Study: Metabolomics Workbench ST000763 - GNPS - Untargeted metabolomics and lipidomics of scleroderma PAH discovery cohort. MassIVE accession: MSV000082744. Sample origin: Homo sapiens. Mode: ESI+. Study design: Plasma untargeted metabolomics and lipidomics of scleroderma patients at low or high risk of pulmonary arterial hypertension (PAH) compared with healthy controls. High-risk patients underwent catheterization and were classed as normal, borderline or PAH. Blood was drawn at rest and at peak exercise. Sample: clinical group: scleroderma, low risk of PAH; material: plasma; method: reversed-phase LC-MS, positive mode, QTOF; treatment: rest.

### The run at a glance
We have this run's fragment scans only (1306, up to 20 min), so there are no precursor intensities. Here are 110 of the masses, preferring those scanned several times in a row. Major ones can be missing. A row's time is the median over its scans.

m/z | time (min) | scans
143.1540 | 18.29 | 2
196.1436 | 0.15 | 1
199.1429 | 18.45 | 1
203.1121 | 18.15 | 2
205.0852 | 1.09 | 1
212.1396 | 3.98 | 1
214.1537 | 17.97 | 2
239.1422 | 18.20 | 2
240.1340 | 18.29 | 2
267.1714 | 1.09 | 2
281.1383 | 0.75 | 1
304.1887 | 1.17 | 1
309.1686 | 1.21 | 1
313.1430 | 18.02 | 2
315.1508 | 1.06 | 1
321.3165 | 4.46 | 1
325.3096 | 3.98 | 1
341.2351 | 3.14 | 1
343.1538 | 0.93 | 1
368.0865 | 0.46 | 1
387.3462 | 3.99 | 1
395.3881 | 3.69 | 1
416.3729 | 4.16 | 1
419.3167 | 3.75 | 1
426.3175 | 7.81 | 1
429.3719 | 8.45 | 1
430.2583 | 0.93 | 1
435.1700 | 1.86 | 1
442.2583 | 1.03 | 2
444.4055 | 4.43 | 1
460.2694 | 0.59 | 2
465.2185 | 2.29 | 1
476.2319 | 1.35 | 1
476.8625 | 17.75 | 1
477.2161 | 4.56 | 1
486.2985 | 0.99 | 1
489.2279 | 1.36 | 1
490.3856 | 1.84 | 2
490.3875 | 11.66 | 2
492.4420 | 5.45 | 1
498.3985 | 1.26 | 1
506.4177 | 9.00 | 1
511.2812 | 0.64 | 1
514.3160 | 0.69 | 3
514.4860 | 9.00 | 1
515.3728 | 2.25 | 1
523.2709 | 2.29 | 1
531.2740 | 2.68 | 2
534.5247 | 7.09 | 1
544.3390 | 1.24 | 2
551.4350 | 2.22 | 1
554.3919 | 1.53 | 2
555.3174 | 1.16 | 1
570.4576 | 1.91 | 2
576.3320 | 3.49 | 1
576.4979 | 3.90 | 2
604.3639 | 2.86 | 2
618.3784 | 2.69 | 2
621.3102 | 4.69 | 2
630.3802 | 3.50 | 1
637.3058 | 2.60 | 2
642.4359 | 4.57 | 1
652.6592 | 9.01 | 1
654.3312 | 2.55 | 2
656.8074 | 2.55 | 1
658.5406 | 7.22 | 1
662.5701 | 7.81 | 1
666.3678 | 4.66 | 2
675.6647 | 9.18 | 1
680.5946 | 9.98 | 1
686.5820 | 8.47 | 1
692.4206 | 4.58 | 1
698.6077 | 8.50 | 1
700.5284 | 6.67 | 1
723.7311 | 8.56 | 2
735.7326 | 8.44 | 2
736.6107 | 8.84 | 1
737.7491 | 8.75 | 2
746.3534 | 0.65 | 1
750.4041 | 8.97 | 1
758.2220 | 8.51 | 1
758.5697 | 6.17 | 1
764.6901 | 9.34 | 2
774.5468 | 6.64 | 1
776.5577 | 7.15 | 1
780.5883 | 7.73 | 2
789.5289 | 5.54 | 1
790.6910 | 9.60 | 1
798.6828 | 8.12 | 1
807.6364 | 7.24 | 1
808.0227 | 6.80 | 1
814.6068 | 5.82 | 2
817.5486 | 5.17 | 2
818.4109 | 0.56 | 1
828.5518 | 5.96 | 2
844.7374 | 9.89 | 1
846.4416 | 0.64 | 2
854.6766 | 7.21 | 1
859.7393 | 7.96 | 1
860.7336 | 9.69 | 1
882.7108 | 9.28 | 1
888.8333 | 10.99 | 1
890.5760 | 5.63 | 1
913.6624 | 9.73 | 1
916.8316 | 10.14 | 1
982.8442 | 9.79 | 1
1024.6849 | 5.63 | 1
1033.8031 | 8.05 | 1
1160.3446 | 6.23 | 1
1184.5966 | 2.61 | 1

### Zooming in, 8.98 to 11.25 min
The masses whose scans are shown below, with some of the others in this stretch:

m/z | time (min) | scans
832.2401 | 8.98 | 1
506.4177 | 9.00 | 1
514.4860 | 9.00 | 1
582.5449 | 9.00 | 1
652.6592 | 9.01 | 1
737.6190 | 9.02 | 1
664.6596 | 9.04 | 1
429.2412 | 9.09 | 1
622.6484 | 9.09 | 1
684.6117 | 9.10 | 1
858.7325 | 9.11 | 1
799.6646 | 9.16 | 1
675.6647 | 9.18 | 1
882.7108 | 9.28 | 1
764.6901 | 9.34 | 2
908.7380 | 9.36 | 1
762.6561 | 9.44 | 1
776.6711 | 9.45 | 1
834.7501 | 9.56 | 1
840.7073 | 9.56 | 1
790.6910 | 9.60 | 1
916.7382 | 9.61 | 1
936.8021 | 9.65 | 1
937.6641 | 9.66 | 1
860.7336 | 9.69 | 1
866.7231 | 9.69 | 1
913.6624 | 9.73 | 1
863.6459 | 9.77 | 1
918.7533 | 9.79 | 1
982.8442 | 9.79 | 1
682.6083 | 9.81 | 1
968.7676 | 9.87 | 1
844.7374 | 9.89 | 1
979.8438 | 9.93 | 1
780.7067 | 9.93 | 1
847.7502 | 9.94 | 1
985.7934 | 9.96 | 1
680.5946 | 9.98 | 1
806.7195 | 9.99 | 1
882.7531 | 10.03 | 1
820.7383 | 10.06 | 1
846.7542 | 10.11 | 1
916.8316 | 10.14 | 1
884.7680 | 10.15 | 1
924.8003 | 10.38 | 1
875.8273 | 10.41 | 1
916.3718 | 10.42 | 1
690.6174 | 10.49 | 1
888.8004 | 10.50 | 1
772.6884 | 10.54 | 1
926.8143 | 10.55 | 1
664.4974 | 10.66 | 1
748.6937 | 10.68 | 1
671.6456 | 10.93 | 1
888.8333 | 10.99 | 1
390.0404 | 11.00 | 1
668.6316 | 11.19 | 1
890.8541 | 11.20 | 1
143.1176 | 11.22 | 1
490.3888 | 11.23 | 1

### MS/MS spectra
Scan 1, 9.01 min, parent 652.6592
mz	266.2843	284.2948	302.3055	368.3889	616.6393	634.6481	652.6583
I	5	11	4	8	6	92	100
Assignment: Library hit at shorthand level: Cer 42:0;O2 | C42H85NO3 | [M+H]+.
Fragment ions:
652.6583 = C42H86NO3+ precursor
634.6481 = C42H84NO2+ (H2O lost)
616.6393 = C42H82NO+ (2 H2O lost)
368.3889 = C24H50NO+
302.3055 = C18H40NO2+
284.2948 = C18H38NO+
266.2843 = C18H36N+

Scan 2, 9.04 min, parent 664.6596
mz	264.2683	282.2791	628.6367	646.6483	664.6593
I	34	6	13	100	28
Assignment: Fragments are those of a ceramide. Mass fits Cer 18:1;O2/25:0, C43H85NO3, as [M+H]+.
Fragment ions:
664.6593 = C43H86NO3+ precursor
646.6483 = C43H84NO2+ (H2O lost)
282.2791 = C18H36NO+
264.2683 = C18H34N+

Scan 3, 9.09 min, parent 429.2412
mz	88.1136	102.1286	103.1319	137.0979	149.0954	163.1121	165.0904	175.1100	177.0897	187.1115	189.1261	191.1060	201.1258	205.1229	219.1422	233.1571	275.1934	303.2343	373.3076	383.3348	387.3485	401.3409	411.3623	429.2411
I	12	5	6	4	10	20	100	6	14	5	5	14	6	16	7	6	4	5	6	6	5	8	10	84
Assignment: By mass alone: 163.1121 C11H15O+, 102.1286 C6H16N+.

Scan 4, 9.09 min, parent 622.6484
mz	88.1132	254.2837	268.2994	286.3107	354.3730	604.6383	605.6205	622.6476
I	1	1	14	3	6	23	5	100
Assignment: Likely formula C41H83NO2 ([M+H]+, ion C41H84NO2+).
Ranked candidates for C41H83NO2 [M+H]+:
19% CCCCCCCCCCCCCCCCCCCCCCC(=O)NC(C)C(O)CCCCCCCCCCCCCCC (in silico)
81% other
Fragment ions:
622.6476 = C41H84NO2+ precursor
604.6383 = C41H82NO+ (H2O lost)
354.3730 = C23H48NO+
286.3107 = C18H40NO+
268.2994 = C18H38N+
254.2837 = C17H36N+
88.1132 = C5H14N+

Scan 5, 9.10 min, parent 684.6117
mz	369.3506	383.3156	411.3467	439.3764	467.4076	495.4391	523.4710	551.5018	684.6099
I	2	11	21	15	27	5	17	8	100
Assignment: triacylglycerol; TG 38:0; C41H78O6; [M+NH4]+.
Fragment ions:
684.6099 = C41H82NO6+ precursor
551.5018 = C35H67O4+
523.4710 = C33H63O4+
495.4391 = C31H59O4+
411.3467 = C25H47O4+
383.3156 = C23H43O4+
369.3506 = C27H45+

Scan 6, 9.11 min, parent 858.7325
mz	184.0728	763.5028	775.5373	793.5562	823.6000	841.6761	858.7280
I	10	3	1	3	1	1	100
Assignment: Lipid: PC O-42:1 (C50H100NO7P, [M+H]+).
Fragment ions:
858.7280 = C50H101NO7P+ precursor
184.0728 = C5H15NO4P+

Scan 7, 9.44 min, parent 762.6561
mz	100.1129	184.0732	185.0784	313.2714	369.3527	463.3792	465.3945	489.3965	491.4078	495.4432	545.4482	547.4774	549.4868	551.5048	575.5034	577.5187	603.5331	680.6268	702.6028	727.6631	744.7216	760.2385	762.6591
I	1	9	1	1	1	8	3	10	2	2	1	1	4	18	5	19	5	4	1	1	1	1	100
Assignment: triacylglycerol; TG 44:3; C47H84O6; [M+NH4]+.
Fragment ions:
762.6591 = C47H88NO6+ precursor
702.6028 = C44H80NO5+ (C3H8O lost)
603.5331 = C39H71O4+
577.5187 = C37H69O4+
575.5034 = C37H67O4+
551.5048 = C35H67O4+
549.4868 = C35H65O4+
495.4432 = C31H59O4+
491.4078 = C31H55O4+
489.3965 = C31H53O4+
465.3945 = C29H53O4+
463.3792 = C29H51O4+
369.3527 = C27H45+
100.1129 = C6H14N+

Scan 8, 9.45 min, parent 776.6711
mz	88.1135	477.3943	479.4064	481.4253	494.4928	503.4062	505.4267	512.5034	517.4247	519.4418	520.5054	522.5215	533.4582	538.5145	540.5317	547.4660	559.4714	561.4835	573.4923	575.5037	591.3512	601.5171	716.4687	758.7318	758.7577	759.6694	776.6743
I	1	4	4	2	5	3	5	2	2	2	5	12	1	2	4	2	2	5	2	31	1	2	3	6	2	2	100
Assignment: triacylglycerol; TG 45:3; C48H86O6; [M+NH4]+.
Fragment ions:
776.6743 = C48H90NO6+ precursor
601.5171 = C39H69O4+
575.5037 = C37H67O4+
559.4714 = C36H63O4+
533.4582 = C34H61O4+
519.4418 = C33H59O4+
517.4247 = C33H57O4+
512.5034 = C32H66NO3+
505.4267 = C32H57O4+
494.4928 = C32H64NO2+
481.4253 = C30H57O4+
477.3943 = C30H53O4+

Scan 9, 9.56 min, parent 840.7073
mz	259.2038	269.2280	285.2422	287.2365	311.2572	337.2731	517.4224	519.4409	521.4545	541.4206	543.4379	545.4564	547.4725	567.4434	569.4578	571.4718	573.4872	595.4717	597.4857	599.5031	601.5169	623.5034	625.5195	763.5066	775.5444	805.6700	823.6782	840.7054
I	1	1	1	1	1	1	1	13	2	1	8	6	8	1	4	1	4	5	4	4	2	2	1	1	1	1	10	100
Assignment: triacylglycerol; TG 50:6; C53H90O6; [M+NH4]+.
Fragment ions:
840.7054 = C53H94NO6+ precursor
823.6782 = C53H91O6+ (NH3 lost)
805.6700 = C53H89O5+ (H2O + NH3 lost)
625.5195 = C41H69O4+
623.5034 = C41H67O4+
601.5169 = C39H69O4+
599.5031 = C39H67O4+
597.4857 = C39H65O4+
595.4717 = C39H63O4+
573.4872 = C37H65O4+
571.4718 = C37H63O4+
569.4578 = C37H61O4+
567.4434 = C37H59O4+
547.4725 = C35H63O4+
545.4564 = C35H61O4+
519.4409 = C33H59O4+
337.2731 = C21H37O3+
311.2572 = C19H35O3+
287.2365 = C20H31O+
285.2422 = C17H33O3+
269.2280 = C20H29+

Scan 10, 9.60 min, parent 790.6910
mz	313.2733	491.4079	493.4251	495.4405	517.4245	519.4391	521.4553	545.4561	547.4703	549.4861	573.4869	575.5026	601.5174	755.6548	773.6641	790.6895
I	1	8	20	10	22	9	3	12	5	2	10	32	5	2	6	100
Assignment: triacylglycerol; TG 46:3; C49H88O6; [M+NH4]+.
Fragment ions:
790.6895 = C49H92NO6+ precursor
773.6641 = C49H89O6+ (NH3 lost)
755.6548 = C49H87O5+ (H2O + NH3 lost)
601.5174 = C39H69O4+
575.5026 = C37H67O4+
573.4869 = C37H65O4+
549.4861 = C35H65O4+
547.4703 = C35H63O4+
545.4561 = C35H61O4+
521.4553 = C33H61O4+
519.4391 = C33H59O4+
517.4245 = C33H57O4+
495.4405 = C31H59O4+
493.4251 = C31H57O4+
491.4079 = C31H55O4+
313.2733 = C19H37O3+

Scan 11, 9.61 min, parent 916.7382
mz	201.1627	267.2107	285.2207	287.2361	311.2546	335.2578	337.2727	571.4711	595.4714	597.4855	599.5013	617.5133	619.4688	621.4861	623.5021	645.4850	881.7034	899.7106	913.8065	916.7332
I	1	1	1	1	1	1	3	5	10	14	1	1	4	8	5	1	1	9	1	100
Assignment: [M+NH4]+ of TG 56:10, C59H94O6 (rule-based lipid annotation).
Fragment ions:
916.7332 = C59H98NO6+ precursor
899.7106 = C59H95O6+ (NH3 lost)
881.7034 = C59H93O5+ (H2O + NH3 lost)
623.5021 = C41H67O4+
621.4861 = C41H65O4+
617.5133 = C39H69O5+
599.5013 = C39H67O4+
595.4714 = C39H63O4+
571.4711 = C37H63O4+
337.2727 = C21H37O3+
335.2578 = C21H35O3+
287.2361 = C20H31O+
285.2207 = C20H29O+
267.2107 = C20H27+

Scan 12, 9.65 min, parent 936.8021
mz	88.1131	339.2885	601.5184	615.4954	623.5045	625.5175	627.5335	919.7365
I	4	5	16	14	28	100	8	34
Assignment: Lipid: TG 57:7 (C60H102O6, [M+NH4]+).
Fragment ions:
627.5335 = C41H71O4+
625.5175 = C41H69O4+
623.5045 = C41H67O4+
601.5184 = C39H69O4+
339.2885 = C21H39O3+
88.1131 = C5H14N+

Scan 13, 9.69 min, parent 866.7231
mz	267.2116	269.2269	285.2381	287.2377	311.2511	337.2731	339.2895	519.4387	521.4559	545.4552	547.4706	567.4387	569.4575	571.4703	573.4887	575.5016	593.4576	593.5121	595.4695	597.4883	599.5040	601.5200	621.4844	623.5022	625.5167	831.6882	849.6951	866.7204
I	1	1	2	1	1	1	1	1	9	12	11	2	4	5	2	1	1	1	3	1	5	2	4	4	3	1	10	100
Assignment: Lipid: TG 52:7 (C55H92O6, [M+NH4]+).
Fragment ions:
866.7204 = C55H96NO6+ precursor
849.6951 = C55H93O6+ (NH3 lost)
831.6882 = C55H91O5+ (H2O + NH3 lost)
623.5022 = C41H67O4+
601.5200 = C39H69O4+
599.5040 = C39H67O4+
597.4883 = C39H65O4+
593.5121 = C37H69O5+
593.4576 = C39H61O4+
575.5016 = C37H67O4+
573.4887 = C37H65O4+
571.4703 = C37H63O4+
569.4575 = C37H61O4+
547.4706 = C35H63O4+
545.4552 = C35H61O4+
521.4559 = C33H61O4+
339.2895 = C21H39O3+
337.2731 = C21H37O3+
287.2377 = C20H31O+
269.2269 = C20H29+
267.2116 = C20H27+

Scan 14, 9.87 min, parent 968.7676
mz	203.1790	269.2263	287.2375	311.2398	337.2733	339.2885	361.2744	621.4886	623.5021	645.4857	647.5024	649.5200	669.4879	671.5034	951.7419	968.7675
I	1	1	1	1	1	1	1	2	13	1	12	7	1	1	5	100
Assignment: Level 3: TG 60:12 | C63H98O6 | [M+NH4]+.
Fragment ions:
968.7675 = C63H102NO6+ precursor
951.7419 = C63H99O6+ (NH3 lost)
671.5034 = C45H67O4+
669.4879 = C45H65O4+
649.5200 = C43H69O4+
647.5024 = C43H67O4+
645.4857 = C43H65O4+
623.5021 = C41H67O4+
621.4886 = C41H65O4+
361.2744 = C23H37O3+
339.2885 = C21H39O3+
337.2733 = C21H37O3+
287.2375 = C20H31O+
269.2263 = C20H29+
203.1790 = C15H23+

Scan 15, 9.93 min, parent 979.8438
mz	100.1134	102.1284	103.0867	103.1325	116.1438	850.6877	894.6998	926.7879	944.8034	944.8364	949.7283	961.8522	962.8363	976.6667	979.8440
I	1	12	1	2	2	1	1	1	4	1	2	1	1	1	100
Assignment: Best ion formula, uncertain: C62H111N2O6+. Another ion of the same compound would help confirm this.
Fragment ions:
979.8440 = C62H111N2O6+ precursor
944.8034 = C62H106NO5+ (H2O + NH3 lost)
116.1438 = C7H18N+
103.0867 = C4H11N2O+
102.1284 = C6H16N+

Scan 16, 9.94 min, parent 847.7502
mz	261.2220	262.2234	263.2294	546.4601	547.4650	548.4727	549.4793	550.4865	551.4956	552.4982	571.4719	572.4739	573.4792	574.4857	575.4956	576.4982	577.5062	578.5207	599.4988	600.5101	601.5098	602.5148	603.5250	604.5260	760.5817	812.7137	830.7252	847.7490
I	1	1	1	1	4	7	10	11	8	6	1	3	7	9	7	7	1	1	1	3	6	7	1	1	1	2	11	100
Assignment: Best ion formula, uncertain: C52H99N2O6+. Another ion of the same compound would help confirm this.
Fragment ions:
847.7490 = C52H99N2O6+ precursor
830.7252 = C52H96NO6+ (NH3 lost)
812.7137 = C52H94NO5+ (H2O + NH3 lost)
602.5148 = C38H68NO4+
601.5098 = C38H67NO4+•
599.4988 = C34H67N2O6+
577.5062 = C36H67NO4+•
576.4982 = C36H66NO4+
574.4857 = C36H64NO4+
573.4792 = C36H63NO4+•
571.4719 = C32H63N2O6+
552.4982 = C34H66NO4+
550.4865 = C34H64NO4+
261.2220 = C18H29O+

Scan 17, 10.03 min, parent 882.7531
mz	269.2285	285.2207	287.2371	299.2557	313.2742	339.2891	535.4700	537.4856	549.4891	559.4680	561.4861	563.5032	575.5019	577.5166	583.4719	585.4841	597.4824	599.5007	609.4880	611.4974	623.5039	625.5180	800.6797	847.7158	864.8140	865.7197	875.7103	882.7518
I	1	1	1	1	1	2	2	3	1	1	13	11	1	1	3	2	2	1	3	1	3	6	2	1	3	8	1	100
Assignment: Composition C56H100NO6+; not identified further. Class: Glycerolipids.
Fragment ions:
882.7518 = C56H100NO6+ precursor
847.7158 = C56H95O5+ (H2O + NH3 lost)
800.6797 = C50H90NO6+ (C6H10 lost)
625.5180 = C41H69O4+
623.5039 = C41H67O4+
609.4880 = C40H65O4+
583.4719 = C38H63O4+
575.5019 = C37H67O4+
563.5032 = C36H67O4+
561.4861 = C36H65O4+
549.4891 = C35H65O4+
339.2891 = C21H39O3+
313.2742 = C19H37O3+
287.2371 = C20H31O+
285.2207 = C20H29O+

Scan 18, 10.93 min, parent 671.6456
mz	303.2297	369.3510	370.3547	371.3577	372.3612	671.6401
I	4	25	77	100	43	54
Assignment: Best ion formula, uncertain: C44H83N2O2+. Another ion of the same compound would help confirm this.
Fragment ions:
671.6401 = C44H83N2O2+ precursor
369.3510 = C27H45+

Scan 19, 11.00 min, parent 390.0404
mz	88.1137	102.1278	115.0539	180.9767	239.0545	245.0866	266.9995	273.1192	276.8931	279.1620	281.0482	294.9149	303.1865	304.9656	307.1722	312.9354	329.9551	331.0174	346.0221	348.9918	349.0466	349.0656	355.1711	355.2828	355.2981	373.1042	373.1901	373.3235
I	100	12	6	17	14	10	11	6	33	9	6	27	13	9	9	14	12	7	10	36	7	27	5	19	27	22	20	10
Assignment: By mass alone: 115.0539 C9H7+, 102.1278 C6H16N+.

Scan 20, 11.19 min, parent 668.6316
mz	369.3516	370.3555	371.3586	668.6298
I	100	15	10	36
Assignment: [M+NH4]+ of CE 18:1, C45H78O2 (rule-based lipid annotation).
Fragment ions:
668.6298 = C45H82NO2+ precursor
369.3516 = C27H45+

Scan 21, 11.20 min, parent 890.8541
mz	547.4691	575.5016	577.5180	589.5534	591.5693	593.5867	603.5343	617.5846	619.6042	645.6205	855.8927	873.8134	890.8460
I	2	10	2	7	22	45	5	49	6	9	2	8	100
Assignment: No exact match. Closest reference: TG 58:2 ([M+NH4]+ 960.8954), shifted by -70.0419 (-C4H6O). Likely C57H108O5, observed as [M+NH4]+. The scaffold is a hypothesis.
Fragment ions:
890.8460 = C57H112NO5+ precursor
645.6205 = C43H81O3+
619.6042 = C41H79O3+
617.5846 = C41H77O3+
593.5867 = C39H77O3+
591.5693 = C39H75O3+
589.5534 = C39H73O3+
577.5180 = C37H69O4+

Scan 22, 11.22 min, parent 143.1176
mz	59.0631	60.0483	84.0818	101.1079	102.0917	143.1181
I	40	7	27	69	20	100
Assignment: Best ion formula, uncertain: C7H15N2O+. Another ion of the same compound would help confirm this.
Fragment ions:
143.1181 = C7H15N2O+ precursor
102.0917 = C5H12NO+ (C2H3N lost)
101.1079 = C5H13N2+ (C2H2O lost)
84.0818 = C5H10N+ (C2H5NO lost)

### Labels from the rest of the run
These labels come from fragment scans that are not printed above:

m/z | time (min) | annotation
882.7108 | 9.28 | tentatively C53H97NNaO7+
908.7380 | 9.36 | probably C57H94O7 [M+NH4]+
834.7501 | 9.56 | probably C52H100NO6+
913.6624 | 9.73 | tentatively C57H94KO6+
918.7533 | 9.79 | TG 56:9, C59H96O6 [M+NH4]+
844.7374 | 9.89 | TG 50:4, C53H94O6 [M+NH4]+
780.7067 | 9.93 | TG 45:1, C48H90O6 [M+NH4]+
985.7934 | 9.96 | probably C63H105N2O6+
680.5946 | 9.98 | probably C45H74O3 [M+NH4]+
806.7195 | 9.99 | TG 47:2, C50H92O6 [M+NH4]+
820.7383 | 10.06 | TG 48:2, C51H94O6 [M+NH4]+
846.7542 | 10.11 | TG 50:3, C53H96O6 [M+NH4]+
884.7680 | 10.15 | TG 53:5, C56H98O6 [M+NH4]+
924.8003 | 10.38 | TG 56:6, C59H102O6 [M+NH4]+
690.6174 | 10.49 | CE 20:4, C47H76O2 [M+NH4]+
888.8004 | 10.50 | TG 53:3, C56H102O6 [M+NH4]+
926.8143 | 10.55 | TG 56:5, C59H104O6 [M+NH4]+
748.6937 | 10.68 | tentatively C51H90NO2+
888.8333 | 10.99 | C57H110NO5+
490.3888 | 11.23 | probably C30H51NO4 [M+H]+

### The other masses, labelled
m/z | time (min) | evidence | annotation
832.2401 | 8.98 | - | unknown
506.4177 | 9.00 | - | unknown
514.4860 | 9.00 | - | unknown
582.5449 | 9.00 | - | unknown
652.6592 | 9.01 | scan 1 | putatively Cer 42:0;O2, C42H85NO3 [M+H]+
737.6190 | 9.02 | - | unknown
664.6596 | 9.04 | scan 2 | Cer 18:1;O2/25:0, C43H85NO3 [M+H]+
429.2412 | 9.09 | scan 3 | unknown
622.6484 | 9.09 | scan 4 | probably C41H83NO2 [M+H]+
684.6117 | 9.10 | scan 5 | TG 38:0, C41H78O6 [M+NH4]+
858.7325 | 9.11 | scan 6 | PC O-42:1, C50H100NO7P [M+H]+
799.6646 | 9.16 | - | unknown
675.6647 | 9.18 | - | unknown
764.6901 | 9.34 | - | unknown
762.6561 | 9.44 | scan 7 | TG 44:3, C47H84O6 [M+NH4]+
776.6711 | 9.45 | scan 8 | TG 45:3, C48H86O6 [M+NH4]+
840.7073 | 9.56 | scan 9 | TG 50:6, C53H90O6 [M+NH4]+
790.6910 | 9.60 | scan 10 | TG 46:3, C49H88O6 [M+NH4]+
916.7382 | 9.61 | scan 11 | TG 56:10, C59H94O6 [M+NH4]+
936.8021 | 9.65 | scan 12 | TG 57:7, C60H102O6 [M+NH4]+
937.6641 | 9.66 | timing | probably [M+K]+ of the molecule that gives 916.7382 (TG 56:10)
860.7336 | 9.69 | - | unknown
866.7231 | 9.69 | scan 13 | TG 52:7, C55H92O6 [M+NH4]+
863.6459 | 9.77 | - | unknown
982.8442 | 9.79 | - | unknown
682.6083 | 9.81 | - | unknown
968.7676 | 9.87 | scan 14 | TG 60:12, C63H98O6 [M+NH4]+
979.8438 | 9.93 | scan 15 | tentatively C62H111N2O6+
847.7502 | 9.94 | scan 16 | tentatively C52H99N2O6+
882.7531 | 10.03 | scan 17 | C56H100NO6+
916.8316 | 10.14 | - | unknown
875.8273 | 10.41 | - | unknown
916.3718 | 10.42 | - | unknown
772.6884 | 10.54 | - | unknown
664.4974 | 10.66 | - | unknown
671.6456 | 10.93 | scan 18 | tentatively C44H83N2O2+
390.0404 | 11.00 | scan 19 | unknown
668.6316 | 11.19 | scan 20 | CE 18:1, C45H78O2 [M+NH4]+
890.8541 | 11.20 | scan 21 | probably C57H108O5 [M+NH4]+
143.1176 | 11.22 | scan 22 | tentatively C7H15N2O+

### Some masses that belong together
- At 9.61 min, 2 masses probably come from one molecule, TG 56:10 (C59H94O6): 916.7382 [M+NH4]+ and 937.6641 [M+K]+.